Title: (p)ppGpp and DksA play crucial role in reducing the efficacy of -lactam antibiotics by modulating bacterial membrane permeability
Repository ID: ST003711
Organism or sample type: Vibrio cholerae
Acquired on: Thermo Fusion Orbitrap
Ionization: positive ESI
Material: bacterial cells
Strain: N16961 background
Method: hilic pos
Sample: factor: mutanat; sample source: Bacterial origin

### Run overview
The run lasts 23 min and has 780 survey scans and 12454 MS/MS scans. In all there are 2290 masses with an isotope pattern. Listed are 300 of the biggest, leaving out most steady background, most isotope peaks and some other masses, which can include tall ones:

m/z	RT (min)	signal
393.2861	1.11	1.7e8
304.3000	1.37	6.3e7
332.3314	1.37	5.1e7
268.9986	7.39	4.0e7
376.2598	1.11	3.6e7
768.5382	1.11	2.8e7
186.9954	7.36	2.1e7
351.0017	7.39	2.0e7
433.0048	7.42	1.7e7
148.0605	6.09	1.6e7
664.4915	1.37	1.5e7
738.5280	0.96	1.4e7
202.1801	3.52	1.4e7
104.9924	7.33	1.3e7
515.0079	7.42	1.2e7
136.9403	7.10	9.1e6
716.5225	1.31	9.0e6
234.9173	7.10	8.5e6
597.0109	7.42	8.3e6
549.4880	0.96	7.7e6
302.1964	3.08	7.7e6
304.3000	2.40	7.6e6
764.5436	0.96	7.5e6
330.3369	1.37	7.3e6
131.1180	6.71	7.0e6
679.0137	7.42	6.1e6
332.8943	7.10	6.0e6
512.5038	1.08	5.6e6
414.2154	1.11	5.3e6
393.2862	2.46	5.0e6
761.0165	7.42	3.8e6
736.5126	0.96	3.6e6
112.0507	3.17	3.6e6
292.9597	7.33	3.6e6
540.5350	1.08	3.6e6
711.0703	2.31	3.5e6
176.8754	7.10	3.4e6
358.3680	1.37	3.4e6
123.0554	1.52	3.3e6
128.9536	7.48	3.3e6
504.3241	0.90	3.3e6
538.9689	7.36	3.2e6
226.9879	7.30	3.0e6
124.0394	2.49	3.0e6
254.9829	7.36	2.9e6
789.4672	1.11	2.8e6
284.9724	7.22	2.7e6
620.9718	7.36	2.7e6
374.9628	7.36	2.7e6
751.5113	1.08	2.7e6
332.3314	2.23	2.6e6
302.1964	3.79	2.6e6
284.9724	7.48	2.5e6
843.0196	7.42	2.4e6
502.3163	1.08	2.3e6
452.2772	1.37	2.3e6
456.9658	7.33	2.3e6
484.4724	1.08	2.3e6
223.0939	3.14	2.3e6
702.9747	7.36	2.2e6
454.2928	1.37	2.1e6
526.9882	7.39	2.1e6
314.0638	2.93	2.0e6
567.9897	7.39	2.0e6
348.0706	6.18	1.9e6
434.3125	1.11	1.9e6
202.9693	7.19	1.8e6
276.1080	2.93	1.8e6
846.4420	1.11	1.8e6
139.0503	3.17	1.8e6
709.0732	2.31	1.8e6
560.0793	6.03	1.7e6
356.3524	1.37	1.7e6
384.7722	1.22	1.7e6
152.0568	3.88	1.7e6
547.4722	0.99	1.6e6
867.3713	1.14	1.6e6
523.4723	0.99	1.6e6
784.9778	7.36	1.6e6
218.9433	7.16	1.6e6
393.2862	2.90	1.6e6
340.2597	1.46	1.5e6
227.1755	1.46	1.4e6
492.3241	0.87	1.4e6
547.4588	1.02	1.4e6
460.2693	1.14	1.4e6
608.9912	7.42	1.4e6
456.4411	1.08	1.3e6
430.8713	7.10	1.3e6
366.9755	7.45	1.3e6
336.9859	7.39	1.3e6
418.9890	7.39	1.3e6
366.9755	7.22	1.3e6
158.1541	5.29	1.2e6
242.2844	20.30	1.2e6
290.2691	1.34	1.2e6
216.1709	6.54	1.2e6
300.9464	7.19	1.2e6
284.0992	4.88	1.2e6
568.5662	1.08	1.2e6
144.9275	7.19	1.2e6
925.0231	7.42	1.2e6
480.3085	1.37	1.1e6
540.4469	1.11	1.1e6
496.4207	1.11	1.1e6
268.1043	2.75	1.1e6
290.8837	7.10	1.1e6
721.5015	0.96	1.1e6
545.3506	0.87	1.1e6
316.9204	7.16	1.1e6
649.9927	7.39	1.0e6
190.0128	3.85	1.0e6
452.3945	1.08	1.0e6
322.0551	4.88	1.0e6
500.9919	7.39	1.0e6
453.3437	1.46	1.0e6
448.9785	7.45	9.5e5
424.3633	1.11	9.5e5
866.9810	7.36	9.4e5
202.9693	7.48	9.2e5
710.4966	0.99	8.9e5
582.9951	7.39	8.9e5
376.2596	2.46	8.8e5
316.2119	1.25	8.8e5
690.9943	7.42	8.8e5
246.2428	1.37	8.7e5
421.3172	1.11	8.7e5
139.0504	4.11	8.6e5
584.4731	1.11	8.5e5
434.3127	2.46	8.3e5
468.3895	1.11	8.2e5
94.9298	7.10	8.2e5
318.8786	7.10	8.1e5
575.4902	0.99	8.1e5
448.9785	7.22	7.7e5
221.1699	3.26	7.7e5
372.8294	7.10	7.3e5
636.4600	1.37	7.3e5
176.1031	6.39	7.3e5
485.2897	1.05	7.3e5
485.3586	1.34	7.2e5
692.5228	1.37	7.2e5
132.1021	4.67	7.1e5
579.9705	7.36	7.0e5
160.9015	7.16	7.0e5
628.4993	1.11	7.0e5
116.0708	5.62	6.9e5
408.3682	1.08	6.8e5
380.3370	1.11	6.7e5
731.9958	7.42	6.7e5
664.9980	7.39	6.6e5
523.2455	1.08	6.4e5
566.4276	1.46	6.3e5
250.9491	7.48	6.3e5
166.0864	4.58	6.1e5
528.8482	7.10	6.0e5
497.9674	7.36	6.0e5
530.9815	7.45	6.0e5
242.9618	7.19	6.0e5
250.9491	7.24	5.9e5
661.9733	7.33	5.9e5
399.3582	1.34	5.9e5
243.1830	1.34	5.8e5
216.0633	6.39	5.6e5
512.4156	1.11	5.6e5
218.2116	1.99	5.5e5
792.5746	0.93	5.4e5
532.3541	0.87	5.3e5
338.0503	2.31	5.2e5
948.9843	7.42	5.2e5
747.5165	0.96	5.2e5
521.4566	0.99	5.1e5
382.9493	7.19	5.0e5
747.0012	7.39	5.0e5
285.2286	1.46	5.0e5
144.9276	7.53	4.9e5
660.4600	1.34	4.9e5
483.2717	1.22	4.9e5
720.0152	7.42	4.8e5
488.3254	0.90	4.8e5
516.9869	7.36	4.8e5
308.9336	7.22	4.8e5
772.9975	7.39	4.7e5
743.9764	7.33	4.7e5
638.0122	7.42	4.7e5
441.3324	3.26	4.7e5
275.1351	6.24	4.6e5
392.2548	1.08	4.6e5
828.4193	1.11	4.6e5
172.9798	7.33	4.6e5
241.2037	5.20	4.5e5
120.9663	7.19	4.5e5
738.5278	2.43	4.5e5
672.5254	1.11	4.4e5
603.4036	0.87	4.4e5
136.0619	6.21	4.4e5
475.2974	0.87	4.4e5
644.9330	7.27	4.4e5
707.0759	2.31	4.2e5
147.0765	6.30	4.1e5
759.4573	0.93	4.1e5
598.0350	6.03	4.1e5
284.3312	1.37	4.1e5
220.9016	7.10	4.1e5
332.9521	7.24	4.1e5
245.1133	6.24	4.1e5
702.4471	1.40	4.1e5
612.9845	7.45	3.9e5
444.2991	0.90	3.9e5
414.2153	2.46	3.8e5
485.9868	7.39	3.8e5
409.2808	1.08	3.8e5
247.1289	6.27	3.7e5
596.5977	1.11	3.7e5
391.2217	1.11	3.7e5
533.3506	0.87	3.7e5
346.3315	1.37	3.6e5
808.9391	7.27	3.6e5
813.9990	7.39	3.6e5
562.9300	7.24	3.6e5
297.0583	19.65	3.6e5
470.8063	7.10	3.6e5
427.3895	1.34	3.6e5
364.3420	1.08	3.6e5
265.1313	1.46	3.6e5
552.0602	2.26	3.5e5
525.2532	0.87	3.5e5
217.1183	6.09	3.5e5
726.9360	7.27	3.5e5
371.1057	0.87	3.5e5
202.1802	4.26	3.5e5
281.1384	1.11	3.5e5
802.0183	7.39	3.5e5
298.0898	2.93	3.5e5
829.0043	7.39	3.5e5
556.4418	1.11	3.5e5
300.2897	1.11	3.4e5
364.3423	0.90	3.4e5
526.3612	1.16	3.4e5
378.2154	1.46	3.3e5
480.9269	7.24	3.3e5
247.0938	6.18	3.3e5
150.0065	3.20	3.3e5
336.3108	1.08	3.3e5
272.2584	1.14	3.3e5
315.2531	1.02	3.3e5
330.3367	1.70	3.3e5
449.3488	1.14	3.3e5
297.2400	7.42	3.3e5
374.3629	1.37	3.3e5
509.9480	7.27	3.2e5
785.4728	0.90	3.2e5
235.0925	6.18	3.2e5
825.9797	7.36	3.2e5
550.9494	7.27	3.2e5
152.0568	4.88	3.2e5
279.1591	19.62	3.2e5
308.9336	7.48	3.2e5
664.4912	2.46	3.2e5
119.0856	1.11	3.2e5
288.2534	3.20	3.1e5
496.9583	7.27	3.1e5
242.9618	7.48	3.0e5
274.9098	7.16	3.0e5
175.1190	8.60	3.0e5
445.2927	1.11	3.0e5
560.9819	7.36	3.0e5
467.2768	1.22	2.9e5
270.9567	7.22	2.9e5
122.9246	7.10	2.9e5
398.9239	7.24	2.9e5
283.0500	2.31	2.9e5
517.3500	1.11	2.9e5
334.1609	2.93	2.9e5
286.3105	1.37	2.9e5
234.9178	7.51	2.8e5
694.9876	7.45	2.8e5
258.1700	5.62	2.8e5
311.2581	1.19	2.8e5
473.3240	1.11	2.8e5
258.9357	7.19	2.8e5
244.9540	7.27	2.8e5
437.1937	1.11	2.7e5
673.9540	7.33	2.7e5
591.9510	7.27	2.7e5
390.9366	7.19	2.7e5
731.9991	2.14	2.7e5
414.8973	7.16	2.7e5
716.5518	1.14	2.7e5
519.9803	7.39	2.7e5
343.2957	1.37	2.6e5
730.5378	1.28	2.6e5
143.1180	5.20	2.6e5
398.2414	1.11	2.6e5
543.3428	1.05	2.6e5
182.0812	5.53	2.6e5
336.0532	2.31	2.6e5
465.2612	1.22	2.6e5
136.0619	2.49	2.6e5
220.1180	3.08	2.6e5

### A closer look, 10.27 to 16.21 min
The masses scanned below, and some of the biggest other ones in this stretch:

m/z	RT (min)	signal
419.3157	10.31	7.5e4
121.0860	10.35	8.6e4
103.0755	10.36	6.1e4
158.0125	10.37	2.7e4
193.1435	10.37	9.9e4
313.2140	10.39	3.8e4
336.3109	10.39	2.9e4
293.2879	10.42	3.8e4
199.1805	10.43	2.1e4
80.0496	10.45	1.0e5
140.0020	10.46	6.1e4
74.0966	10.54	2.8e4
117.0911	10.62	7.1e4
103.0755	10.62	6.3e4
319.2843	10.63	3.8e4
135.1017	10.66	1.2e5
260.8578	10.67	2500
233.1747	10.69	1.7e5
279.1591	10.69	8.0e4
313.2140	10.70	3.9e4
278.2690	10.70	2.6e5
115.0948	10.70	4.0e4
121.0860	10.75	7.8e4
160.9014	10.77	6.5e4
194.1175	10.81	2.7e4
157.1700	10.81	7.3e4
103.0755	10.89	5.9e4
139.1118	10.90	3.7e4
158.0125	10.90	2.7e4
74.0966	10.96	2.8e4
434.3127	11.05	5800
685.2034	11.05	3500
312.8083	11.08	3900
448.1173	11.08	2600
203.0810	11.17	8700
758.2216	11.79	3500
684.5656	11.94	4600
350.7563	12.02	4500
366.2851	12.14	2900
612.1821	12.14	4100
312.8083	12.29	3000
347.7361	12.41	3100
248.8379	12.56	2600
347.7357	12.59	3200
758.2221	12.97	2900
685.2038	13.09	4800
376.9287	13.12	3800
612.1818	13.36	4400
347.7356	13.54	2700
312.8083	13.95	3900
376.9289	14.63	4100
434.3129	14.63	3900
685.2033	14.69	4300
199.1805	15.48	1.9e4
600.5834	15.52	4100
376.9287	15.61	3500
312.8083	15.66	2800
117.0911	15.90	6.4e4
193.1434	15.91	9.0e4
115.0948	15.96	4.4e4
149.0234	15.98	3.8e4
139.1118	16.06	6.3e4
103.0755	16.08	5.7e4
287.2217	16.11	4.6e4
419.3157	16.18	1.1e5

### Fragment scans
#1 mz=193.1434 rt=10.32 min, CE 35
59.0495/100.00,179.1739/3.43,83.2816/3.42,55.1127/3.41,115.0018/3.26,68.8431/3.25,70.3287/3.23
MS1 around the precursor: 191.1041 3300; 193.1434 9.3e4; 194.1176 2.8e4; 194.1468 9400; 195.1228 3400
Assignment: Ion formula C9H21O4+; adduct and structure open. Confidence 0.97.
Peaks:
  59.0495 C3H7O+

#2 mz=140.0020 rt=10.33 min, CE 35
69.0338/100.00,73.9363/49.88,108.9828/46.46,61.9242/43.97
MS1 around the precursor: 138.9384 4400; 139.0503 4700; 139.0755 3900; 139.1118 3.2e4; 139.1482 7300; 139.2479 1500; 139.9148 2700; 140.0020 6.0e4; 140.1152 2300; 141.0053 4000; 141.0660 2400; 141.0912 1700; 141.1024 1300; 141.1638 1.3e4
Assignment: Reads as inorganic or metal-containing ion. Confidence 0.65.

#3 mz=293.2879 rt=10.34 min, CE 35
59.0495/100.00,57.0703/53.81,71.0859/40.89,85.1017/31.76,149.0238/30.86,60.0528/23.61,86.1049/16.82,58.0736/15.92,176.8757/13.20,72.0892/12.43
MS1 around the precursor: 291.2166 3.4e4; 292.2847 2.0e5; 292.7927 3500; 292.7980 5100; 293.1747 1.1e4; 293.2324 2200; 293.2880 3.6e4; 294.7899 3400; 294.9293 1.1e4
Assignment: Likely formula C16H34O3 ([M+NH4]+, ion C16H38NO3+). What was isolated is the M+1 isotope of that ion. Confidence 0.89.

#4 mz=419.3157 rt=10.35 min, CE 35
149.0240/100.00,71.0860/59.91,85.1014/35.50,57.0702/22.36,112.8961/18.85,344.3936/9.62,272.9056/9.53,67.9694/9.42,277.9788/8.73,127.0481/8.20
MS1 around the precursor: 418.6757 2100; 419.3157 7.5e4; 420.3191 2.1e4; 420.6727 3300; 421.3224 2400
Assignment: Likely formula C26H42O4 ([M+H]+, ion C26H43O4+). Confidence 0.93. Likely class: Benzene and substituted derivatives. This scan alone may not settle the call.
Peaks:
  149.0240 C8H5O3+
  85.1014 C6H13+
  71.0860 C5H11+
  57.0702 C4H9+

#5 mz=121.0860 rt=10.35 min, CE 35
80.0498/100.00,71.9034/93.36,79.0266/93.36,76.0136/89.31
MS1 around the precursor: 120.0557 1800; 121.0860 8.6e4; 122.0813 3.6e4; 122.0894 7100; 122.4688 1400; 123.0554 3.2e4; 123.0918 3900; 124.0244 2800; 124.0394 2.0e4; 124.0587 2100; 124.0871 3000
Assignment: Best ion formula, uncertain: C5H13O3+. Some main peaks are unassigned, so the spectrum may be mixed.

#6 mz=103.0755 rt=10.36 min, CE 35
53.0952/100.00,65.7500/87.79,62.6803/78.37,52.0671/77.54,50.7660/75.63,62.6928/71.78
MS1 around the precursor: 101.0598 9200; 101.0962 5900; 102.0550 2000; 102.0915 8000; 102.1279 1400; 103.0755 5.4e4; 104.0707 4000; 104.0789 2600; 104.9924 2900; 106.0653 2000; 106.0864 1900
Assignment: Ion formula C5H11O2+; adduct and structure open. This scan alone may not settle the call. Some main peaks are unassigned, so the spectrum may be mixed.

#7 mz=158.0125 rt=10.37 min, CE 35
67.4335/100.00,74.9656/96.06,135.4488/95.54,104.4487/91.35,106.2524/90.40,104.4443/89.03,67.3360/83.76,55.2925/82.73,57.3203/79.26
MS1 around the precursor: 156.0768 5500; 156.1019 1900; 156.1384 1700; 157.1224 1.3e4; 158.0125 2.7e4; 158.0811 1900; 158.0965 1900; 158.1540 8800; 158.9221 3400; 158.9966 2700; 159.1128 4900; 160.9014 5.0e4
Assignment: Reads as inorganic or metal-containing ion. This scan alone may not settle the call. Confidence 0.78.

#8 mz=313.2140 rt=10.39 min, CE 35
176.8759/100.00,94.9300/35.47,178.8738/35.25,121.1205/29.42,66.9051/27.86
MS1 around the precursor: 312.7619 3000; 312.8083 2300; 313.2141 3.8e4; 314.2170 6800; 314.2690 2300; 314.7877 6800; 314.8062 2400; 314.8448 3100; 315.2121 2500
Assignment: Ion formula C16H34KO3+; adduct and structure open. This ion alone may not settle the call. Some main peaks are unassigned, so the spectrum may be mixed.

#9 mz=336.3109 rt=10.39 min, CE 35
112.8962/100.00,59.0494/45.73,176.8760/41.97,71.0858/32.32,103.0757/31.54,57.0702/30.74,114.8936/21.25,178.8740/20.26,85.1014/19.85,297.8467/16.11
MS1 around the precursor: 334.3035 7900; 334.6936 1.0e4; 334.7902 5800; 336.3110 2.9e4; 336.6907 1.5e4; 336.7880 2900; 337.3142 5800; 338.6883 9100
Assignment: Best ion formula, uncertain: C18H42NO4+. This scan alone may not settle the call. Some main peaks are unassigned, so the spectrum may be mixed.

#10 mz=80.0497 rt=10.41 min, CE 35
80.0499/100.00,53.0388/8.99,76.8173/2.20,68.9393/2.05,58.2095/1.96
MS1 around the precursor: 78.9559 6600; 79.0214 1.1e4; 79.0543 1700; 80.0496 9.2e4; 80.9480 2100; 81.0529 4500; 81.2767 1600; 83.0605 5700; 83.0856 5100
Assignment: Ion formula C5H6N+; adduct and structure open. This scan alone may not settle the call. Confidence 0.98.
Peaks:
  80.0499 precursor
  53.0388 C4H5+ loss of HCN

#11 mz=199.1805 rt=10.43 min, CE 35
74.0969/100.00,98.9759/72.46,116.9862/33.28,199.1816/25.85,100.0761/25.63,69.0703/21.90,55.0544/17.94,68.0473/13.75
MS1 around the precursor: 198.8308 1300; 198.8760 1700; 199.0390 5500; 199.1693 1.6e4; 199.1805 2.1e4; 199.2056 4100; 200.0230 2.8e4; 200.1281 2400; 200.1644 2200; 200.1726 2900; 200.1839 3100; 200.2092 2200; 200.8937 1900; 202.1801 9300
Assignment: Likely formula C11H22N2O ([M+H]+, ion C11H23N2O+). Confidence 0.78. The spectrum may be mixed.
Ranked candidates for C11H22N2O [M+H]+:
  3-cyclohexyl-1,1-diethylurea, CCN(CC)C(=O)NC1CCCCC1 30%
  other 70%
Peaks:
  199.1816 precursor
  100.0761 C5H10NO+ loss of C6H13N
  74.0969 C4H12N+
  69.0703 C5H9+
  55.0544 C4H7+

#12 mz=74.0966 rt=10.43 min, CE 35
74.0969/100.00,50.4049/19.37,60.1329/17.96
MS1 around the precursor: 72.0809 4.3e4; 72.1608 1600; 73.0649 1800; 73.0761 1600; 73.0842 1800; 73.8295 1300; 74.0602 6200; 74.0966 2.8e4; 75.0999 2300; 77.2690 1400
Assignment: Best ion formula, uncertain: C4H12N+. This scan alone may not settle the call.

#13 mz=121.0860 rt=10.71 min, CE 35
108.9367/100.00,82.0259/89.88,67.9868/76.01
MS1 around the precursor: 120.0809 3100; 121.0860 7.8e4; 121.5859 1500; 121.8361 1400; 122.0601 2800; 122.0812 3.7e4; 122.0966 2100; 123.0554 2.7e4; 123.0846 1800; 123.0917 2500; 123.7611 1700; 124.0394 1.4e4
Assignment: Best ion formula, uncertain: C5H13O3+. Some main peaks are unassigned, so the spectrum may be mixed.

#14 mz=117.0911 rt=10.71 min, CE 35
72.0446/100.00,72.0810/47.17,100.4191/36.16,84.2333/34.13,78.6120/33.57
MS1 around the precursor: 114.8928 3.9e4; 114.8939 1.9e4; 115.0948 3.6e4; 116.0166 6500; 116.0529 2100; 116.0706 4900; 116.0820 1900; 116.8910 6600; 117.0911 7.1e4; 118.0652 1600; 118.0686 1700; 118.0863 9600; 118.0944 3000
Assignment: Likely formula C6H12O2 ([M+H]+, ion C6H13O2+). Some main peaks are unassigned, so the spectrum may be mixed.

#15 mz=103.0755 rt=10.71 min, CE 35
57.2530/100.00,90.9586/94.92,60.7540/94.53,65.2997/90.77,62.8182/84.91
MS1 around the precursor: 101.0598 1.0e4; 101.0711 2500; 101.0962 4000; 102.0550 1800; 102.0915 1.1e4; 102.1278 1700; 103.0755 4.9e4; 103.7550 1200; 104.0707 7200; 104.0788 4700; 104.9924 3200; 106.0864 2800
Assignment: Ion formula C5H11O2+; adduct and structure open. This scan alone may not settle the call. Some main peaks are unassigned, so the spectrum may be mixed.

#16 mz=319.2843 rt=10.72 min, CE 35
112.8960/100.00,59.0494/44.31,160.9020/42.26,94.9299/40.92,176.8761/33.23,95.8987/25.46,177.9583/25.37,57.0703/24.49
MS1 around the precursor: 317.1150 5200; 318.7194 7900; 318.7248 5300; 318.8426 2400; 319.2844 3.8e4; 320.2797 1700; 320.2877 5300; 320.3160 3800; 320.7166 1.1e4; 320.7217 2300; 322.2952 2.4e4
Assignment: Best ion formula, uncertain: C18H39O4+. This ion alone may not settle the call. Some main peaks are unassigned, so the spectrum may be mixed.

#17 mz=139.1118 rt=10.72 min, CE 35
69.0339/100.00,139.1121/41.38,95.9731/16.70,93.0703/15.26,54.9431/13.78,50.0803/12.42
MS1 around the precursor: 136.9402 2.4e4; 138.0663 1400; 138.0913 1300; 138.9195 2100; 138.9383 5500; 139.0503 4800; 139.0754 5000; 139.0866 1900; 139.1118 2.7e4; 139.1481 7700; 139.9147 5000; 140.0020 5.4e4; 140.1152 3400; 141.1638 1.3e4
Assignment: [M+H]+ of C9H14O; a weak lead is Isophorone, CC1=CC(=O)CC(C)(C)C1 or something close to it. Confidence 0.53.
Ranked candidates for C9H14O [M+H]+:
  Isophorone, CC1=CC(=O)CC(C)(C)C1 49%
  6-methylocta-2,5-dien-4-one, CC=CC(=O)C=C(C)CC 5%
  3,5,6-trimethylcyclohex-2-en-1-one, CC1=CC(=O)C(C)C(C)C1 4%
  other 42%
Peaks:
  139.1121 precursor
  93.0703 C7H9+ loss of C2H6O
  69.0339 C4H5O+ loss of C5H10

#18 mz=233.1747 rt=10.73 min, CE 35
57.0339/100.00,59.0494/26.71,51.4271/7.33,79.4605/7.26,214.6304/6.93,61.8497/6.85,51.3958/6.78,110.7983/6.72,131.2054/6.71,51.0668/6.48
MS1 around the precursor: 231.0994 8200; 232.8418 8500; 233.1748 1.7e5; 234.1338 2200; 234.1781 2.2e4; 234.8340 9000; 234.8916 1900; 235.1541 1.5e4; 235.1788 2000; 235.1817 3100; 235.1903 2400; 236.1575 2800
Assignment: Ion formula C12H25O4+; adduct and structure open. Confidence 0.95.
Peaks:
  59.0494 C3H7O+
  57.0339 C3H5O+

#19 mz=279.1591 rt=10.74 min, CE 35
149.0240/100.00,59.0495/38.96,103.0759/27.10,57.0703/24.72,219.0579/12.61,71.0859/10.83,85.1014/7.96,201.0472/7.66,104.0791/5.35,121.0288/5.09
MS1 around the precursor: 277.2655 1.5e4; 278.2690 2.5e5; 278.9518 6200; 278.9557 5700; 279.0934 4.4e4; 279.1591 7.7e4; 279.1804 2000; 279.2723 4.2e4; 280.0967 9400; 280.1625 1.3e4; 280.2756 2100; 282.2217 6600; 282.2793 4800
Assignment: Likely formula C16H22O4 ([M+H]+, ion C16H23O4+). Confidence 0.80. Likely class: Benzene and substituted derivatives. The spectrum may be mixed.
Peaks:
  149.0240 C8H5O3+
  121.0288 C7H5O2+
  103.0759 C5H11O2+
  85.1014 C6H13+
  71.0859 C5H11+
  59.0495 C3H7O+
  57.0703 C4H9+

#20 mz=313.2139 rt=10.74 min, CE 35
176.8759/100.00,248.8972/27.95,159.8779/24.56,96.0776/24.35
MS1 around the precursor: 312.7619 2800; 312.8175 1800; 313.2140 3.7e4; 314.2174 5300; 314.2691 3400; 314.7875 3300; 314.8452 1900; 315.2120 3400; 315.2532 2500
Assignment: Ion formula C16H34KO3+; adduct and structure open. This ion alone may not settle the call. Some main peaks are unassigned, so the spectrum may be mixed.

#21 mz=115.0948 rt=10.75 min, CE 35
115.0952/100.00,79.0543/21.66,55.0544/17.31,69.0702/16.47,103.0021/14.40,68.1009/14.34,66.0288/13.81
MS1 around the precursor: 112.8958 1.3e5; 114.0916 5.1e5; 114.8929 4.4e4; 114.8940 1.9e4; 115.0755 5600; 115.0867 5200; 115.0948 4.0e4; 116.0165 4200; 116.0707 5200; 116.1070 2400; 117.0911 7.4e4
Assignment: Ion formula C6H12NO+; adduct and structure open. What was isolated is the M+1 isotope of that ion. Confidence 0.98. The spectrum may be mixed.

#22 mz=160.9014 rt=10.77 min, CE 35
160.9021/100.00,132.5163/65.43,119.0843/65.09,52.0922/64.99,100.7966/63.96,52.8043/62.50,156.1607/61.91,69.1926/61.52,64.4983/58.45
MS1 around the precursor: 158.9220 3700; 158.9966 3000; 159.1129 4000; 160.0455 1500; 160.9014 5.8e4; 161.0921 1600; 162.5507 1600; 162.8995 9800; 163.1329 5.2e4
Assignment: Reads as inorganic or metal-containing ion. This scan alone may not settle the call. Confidence 0.78.

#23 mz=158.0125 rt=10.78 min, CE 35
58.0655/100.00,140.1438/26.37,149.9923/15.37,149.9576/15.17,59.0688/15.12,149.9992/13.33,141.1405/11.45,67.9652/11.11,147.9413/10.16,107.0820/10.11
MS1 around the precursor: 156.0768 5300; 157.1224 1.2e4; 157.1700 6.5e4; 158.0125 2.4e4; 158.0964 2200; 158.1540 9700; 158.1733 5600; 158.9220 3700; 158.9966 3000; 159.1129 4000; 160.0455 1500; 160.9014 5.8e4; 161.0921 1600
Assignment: Unassigned.

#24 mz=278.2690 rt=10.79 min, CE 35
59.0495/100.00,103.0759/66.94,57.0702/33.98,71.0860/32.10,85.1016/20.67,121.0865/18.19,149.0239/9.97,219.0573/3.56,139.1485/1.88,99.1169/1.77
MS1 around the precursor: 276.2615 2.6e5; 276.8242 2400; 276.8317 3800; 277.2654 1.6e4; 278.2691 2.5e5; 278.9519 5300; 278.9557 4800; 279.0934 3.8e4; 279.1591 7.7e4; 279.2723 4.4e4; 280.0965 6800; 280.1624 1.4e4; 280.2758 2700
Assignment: [M+NH4]+ of C15H32O3; a weak lead is 1-[2-(2-methoxyethoxy)ethoxy]decane, CCCCCCCCCCOCCOCCOC or something close to it. Confidence 0.52. Likely class: Organooxygen compounds.
Peaks:
  121.0865 C5H13O3+
  103.0759 C5H11O2+
  85.1016 C6H13+
  71.0860 C5H11+
  59.0495 C3H7O+
  57.0702 C4H9+

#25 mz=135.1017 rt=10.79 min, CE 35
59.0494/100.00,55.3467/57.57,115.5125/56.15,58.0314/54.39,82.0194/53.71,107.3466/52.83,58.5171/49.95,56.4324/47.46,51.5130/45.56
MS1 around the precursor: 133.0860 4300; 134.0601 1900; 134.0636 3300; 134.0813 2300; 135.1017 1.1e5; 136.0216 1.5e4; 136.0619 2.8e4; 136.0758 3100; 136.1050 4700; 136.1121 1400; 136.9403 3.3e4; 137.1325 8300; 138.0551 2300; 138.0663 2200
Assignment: Likely formula C6H14O3 ([M+H]+, ion C6H15O3+). Some main peaks are unassigned, so the spectrum may be mixed.

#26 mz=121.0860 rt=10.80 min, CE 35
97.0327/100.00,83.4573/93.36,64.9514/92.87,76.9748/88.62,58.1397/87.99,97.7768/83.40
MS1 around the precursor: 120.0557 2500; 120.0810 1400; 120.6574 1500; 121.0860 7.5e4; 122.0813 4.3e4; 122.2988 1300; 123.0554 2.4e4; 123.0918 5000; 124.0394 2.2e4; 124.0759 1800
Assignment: Best ion formula, uncertain: C5H13O3+. Some main peaks are unassigned, so the spectrum may be mixed.

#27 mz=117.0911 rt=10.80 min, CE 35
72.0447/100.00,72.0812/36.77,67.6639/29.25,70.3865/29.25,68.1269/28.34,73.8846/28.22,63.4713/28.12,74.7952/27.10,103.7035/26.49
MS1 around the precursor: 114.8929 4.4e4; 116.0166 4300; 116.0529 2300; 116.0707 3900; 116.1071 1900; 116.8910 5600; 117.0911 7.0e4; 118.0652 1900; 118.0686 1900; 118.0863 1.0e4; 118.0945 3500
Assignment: Likely formula C6H12O2 ([M+H]+, ion C6H13O2+). Some main peaks are unassigned, so the spectrum may be mixed.

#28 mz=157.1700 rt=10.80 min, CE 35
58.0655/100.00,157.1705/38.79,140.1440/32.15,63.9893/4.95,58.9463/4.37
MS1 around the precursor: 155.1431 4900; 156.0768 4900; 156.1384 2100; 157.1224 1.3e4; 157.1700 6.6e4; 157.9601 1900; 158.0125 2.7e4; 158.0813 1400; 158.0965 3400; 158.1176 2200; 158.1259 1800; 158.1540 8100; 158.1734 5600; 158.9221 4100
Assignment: Likely formula C9H20N2 ([M+H]+, ion C9H21N2+). Confidence 0.89.
Peaks:
  157.1705 precursor
  140.1440 C9H18N+ loss of NH3
  58.0655 C3H8N+ loss of C6H13N

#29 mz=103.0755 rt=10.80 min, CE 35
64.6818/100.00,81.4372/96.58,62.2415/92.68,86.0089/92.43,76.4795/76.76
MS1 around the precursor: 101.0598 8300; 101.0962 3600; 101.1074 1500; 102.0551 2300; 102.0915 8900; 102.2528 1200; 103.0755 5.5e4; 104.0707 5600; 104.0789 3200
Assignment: Ion formula C5H11O2+; adduct and structure open. This scan alone may not settle the call. Some main peaks are unassigned, so the spectrum may be mixed.

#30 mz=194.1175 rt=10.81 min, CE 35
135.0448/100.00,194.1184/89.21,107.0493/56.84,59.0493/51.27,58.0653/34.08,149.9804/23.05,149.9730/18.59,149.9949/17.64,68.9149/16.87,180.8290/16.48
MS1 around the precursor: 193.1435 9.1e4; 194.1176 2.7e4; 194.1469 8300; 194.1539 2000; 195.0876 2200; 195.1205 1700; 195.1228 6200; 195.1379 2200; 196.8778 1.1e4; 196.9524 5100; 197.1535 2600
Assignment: Ion formula C11H16NO2+; adduct and structure open. This scan alone may not settle the call. Confidence 0.98.
Ranked candidates for C11H16NO2 [M]+:
  (4-carboxyphenyl)methyl-trimethylazanium, C[N+](C)(C)Cc1ccc(C(=O)O)cc1 27%
  other 73%
Peaks:
  194.1184 precursor
  135.0448 C8H7O2+ loss of C3H9N
  107.0493 C7H7O+ loss of C4H9NO
  59.0493 C3H7O+
  58.0653 C3H8N+

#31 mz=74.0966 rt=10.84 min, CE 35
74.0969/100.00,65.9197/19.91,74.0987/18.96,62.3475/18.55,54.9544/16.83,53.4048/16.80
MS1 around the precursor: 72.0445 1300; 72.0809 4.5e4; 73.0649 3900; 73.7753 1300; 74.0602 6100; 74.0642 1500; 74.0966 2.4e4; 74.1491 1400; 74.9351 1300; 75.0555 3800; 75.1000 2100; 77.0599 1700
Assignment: Ion formula C4H12N+; adduct and structure open. This scan alone may not settle the call.

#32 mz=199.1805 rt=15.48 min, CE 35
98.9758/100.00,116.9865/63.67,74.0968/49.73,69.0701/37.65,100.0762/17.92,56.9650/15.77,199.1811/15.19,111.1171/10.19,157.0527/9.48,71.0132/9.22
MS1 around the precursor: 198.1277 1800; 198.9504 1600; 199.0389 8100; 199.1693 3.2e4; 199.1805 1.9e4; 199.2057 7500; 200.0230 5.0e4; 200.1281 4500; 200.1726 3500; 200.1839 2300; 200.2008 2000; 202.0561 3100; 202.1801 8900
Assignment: Best ion formula, uncertain: C11H23N2O+. Some main peaks are unassigned, so the spectrum may be mixed. The spectrum may be mixed.

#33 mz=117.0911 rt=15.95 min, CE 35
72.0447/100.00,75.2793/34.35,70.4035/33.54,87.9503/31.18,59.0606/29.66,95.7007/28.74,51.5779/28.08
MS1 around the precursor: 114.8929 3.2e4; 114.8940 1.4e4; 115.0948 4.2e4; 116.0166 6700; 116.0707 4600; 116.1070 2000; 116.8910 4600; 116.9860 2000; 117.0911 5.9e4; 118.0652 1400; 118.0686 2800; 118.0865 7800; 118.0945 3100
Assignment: Likely formula C6H12O2 ([M+H]+, ion C6H13O2+). Some main peaks are unassigned, so the spectrum may be mixed.

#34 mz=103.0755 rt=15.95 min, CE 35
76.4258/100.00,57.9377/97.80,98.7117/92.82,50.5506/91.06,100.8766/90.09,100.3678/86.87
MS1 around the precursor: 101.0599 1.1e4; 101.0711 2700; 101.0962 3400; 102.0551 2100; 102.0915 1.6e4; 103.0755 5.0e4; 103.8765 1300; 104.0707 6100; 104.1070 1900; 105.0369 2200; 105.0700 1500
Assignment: Best ion formula, uncertain: C5H11O2+. This scan alone may not settle the call. Some main peaks are unassigned, so the spectrum may be mixed.

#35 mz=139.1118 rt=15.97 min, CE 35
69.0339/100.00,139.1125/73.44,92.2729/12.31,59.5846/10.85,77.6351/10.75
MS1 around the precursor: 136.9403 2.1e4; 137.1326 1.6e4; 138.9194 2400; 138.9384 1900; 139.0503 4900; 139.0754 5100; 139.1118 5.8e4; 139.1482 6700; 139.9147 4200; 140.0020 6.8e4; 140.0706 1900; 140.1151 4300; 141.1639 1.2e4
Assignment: Likely formula C9H14O ([M+H]+, ion C9H15O+). This scan alone may not settle the call. Confidence 0.82.
Ranked candidates for C9H14O [M+H]+:
  Isophorone, CC1=CC(=O)CC(C)(C)C1 24%
  Nona-2,5-dien-4-one, CC=CC(=O)C=CCCC 4%
  6-methylocta-2,5-dien-4-one, CC=CC(=O)C=C(C)CC 4%
  other 68%
Peaks:
  139.1125 precursor
  69.0339 C4H5O+ loss of C5H10

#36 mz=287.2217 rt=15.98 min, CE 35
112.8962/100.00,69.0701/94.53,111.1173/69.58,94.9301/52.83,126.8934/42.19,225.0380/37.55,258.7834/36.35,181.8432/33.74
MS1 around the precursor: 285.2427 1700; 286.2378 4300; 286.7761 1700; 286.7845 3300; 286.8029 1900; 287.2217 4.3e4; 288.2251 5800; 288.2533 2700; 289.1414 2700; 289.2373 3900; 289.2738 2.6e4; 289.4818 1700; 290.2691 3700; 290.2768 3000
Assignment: [M+H]+ of C16H30O4, probably 2,2,4-Trimethyl-1,3-pentadienol diisobutyrate, CC(C)C(=O)OCC(C)(C)C(OC(=O)C(C)C)C(C)C. Some main peaks are unassigned, so the spectrum may be mixed.

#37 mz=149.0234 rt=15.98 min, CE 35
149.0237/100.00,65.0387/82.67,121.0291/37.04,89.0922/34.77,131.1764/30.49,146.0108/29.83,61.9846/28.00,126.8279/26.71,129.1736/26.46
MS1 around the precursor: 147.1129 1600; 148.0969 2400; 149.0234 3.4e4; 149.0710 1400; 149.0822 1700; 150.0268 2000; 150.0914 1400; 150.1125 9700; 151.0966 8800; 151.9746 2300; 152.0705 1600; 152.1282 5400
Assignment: Ion formula C8H5O3+; adduct and structure open.

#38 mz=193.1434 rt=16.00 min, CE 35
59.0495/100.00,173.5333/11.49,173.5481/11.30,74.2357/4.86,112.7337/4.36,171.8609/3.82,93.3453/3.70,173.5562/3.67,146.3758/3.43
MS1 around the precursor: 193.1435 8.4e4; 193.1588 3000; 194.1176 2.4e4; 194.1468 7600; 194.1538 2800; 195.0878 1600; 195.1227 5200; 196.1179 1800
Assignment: Ion formula C9H21O4+; adduct and structure open. This scan alone may not settle the call. Confidence 0.95.
Peaks:
  59.0495 C3H7O+

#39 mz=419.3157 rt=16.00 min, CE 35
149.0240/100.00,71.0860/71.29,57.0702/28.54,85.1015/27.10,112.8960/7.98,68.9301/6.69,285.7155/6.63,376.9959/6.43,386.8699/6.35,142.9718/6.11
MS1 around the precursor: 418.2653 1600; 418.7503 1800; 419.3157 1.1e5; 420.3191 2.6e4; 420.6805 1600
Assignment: Candidate ion formulas, none certain: C26H43O4+, score 0.78. The first would be C26H42O4 as [M+H]+. If C26H43O4+: assigned product ions: 149.0240 C8H5O3+, 85.1015 C6H13+, 71.0860 C5H11+, 57.0702 C4H9+. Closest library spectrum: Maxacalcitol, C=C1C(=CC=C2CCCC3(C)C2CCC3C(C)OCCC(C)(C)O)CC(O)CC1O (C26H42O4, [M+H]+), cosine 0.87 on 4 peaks; too weak to name it.

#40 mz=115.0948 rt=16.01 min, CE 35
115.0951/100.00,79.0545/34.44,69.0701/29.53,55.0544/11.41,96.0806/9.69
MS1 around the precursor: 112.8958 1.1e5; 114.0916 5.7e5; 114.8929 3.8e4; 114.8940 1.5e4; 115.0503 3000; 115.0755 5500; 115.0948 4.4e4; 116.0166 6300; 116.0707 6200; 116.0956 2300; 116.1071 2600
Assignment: Tentatively Caprolactam, OC1=NCCCCC1 (C6H11NO, [M+H]+). What was isolated is the M+1 isotope of that ion. Confidence 0.68. The spectrum may be mixed.

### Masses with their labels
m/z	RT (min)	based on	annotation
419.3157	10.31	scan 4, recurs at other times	probably C26H42O4 [M+H]+ (perhaps background, or a peak's tail)
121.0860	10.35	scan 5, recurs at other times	tentatively C5H13O3+ (the spectrum may be mixed) (perhaps background, or a peak's tail)
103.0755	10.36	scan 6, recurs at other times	probably C5H11O2+ (the spectrum may be mixed) (perhaps background, or a peak's tail)
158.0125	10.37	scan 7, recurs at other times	probably an inorganic or metal-containing ion (perhaps background, or a peak's tail)
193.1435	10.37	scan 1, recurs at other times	C9H21O4+ (perhaps background, or a peak's tail)
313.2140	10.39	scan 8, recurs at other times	probably C16H34KO3+ (the spectrum may be mixed) (perhaps background, or a peak's tail)
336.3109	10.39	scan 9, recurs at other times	tentatively C18H42NO4+ (the spectrum may be mixed) (perhaps background, or a peak's tail)
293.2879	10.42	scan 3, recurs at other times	perhaps an isotope peak of C16H38NO3+ (perhaps background, or a peak's tail)
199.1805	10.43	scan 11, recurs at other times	probably C11H22N2O [M+H]+ (the spectrum may be mixed) (perhaps background, or a peak's tail)
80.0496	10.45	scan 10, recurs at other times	probably C5H6N+ (perhaps background, or a peak's tail)
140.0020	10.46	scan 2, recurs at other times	probably an inorganic or metal-containing ion (perhaps background, or a peak's tail)
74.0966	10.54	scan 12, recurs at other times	tentatively C4H12N+ (perhaps background, or a peak's tail)
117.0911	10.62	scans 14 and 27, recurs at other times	probably C6H12O2 [M+H]+ (the spectrum may be mixed) (perhaps background, or a peak's tail)
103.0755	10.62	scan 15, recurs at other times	probably C5H11O2+ (the spectrum may be mixed) (perhaps background, or a peak's tail)
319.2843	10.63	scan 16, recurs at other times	tentatively C18H39O4+ (the spectrum may be mixed) (perhaps background, or a peak's tail)
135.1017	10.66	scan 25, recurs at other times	probably C6H14O3 [M+H]+ (the spectrum may be mixed) (perhaps background, or a peak's tail)
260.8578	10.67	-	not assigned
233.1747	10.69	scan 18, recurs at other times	C12H25O4+ (perhaps background, or a peak's tail)
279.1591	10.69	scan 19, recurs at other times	probably C16H22O4 [M+H]+ (the spectrum may be mixed) (perhaps background, or a peak's tail)
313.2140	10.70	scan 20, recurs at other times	probably C16H34KO3+ (the spectrum may be mixed) (perhaps background, or a peak's tail)
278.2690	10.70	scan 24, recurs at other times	tentatively 1-[2-(2-methoxyethoxy)ethoxy]decane or an isomer, C15H32O3 [M+NH4]+, usually a lab contaminant (perhaps background, or a peak's tail)
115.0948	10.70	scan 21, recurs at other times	perhaps an isotope peak of C6H12NO+ (perhaps background, or a peak's tail)
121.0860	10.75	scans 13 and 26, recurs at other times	tentatively C5H13O3+ (the spectrum may be mixed) (perhaps background, or a peak's tail)
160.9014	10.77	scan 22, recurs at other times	probably an inorganic or metal-containing ion (perhaps background, or a peak's tail)
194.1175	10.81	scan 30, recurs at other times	probably C11H16NO2+ (perhaps background, or a peak's tail)
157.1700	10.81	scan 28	probably C9H20N2 [M+H]+
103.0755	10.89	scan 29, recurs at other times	probably C5H11O2+ (the spectrum may be mixed) (perhaps background, or a peak's tail)
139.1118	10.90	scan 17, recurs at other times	tentatively Isophorone or an isomer, C9H14O [M+H]+ (perhaps background, or a peak's tail)
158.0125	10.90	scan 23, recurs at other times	not assigned (perhaps background, or a peak's tail)
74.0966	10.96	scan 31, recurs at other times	probably C4H12N+ (perhaps background, or a peak's tail)
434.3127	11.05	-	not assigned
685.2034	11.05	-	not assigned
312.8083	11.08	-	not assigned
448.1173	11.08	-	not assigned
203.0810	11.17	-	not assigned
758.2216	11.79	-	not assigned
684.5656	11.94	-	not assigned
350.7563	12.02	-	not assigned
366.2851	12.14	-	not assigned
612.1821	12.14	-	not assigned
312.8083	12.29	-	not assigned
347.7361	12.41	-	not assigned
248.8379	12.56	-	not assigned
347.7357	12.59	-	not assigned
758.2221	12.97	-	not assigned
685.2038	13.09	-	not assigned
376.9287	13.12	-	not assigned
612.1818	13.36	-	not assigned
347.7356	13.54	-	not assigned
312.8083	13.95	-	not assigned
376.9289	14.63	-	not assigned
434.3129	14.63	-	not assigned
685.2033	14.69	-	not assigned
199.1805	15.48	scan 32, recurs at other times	tentatively C11H23N2O+ (the spectrum may be mixed) (perhaps background, or a peak's tail)
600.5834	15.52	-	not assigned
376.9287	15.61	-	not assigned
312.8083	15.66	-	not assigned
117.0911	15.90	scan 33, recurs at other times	probably C6H12O2 [M+H]+ (the spectrum may be mixed) (perhaps background, or a peak's tail)
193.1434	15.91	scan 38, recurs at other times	probably C9H21O4+ (perhaps background, or a peak's tail)
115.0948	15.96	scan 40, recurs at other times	perhaps an isotope peak of C6H12NO+ (perhaps background, or a peak's tail)
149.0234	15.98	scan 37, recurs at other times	probably C8H5O3+ (perhaps background, or a peak's tail)
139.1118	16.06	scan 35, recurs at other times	probably C9H14O [M+H]+ (perhaps background, or a peak's tail)
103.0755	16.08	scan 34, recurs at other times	tentatively C5H11O2+ (the spectrum may be mixed) (perhaps background, or a peak's tail)
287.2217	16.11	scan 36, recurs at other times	likely 2,2,4-Trimethyl-1,3-pentadienol diisobutyrate, C16H30O4 [M+H]+ (the spectrum may be mixed), usually a lab contaminant (perhaps background, or a peak's tail)
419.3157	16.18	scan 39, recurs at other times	not assigned (perhaps background, or a peak's tail)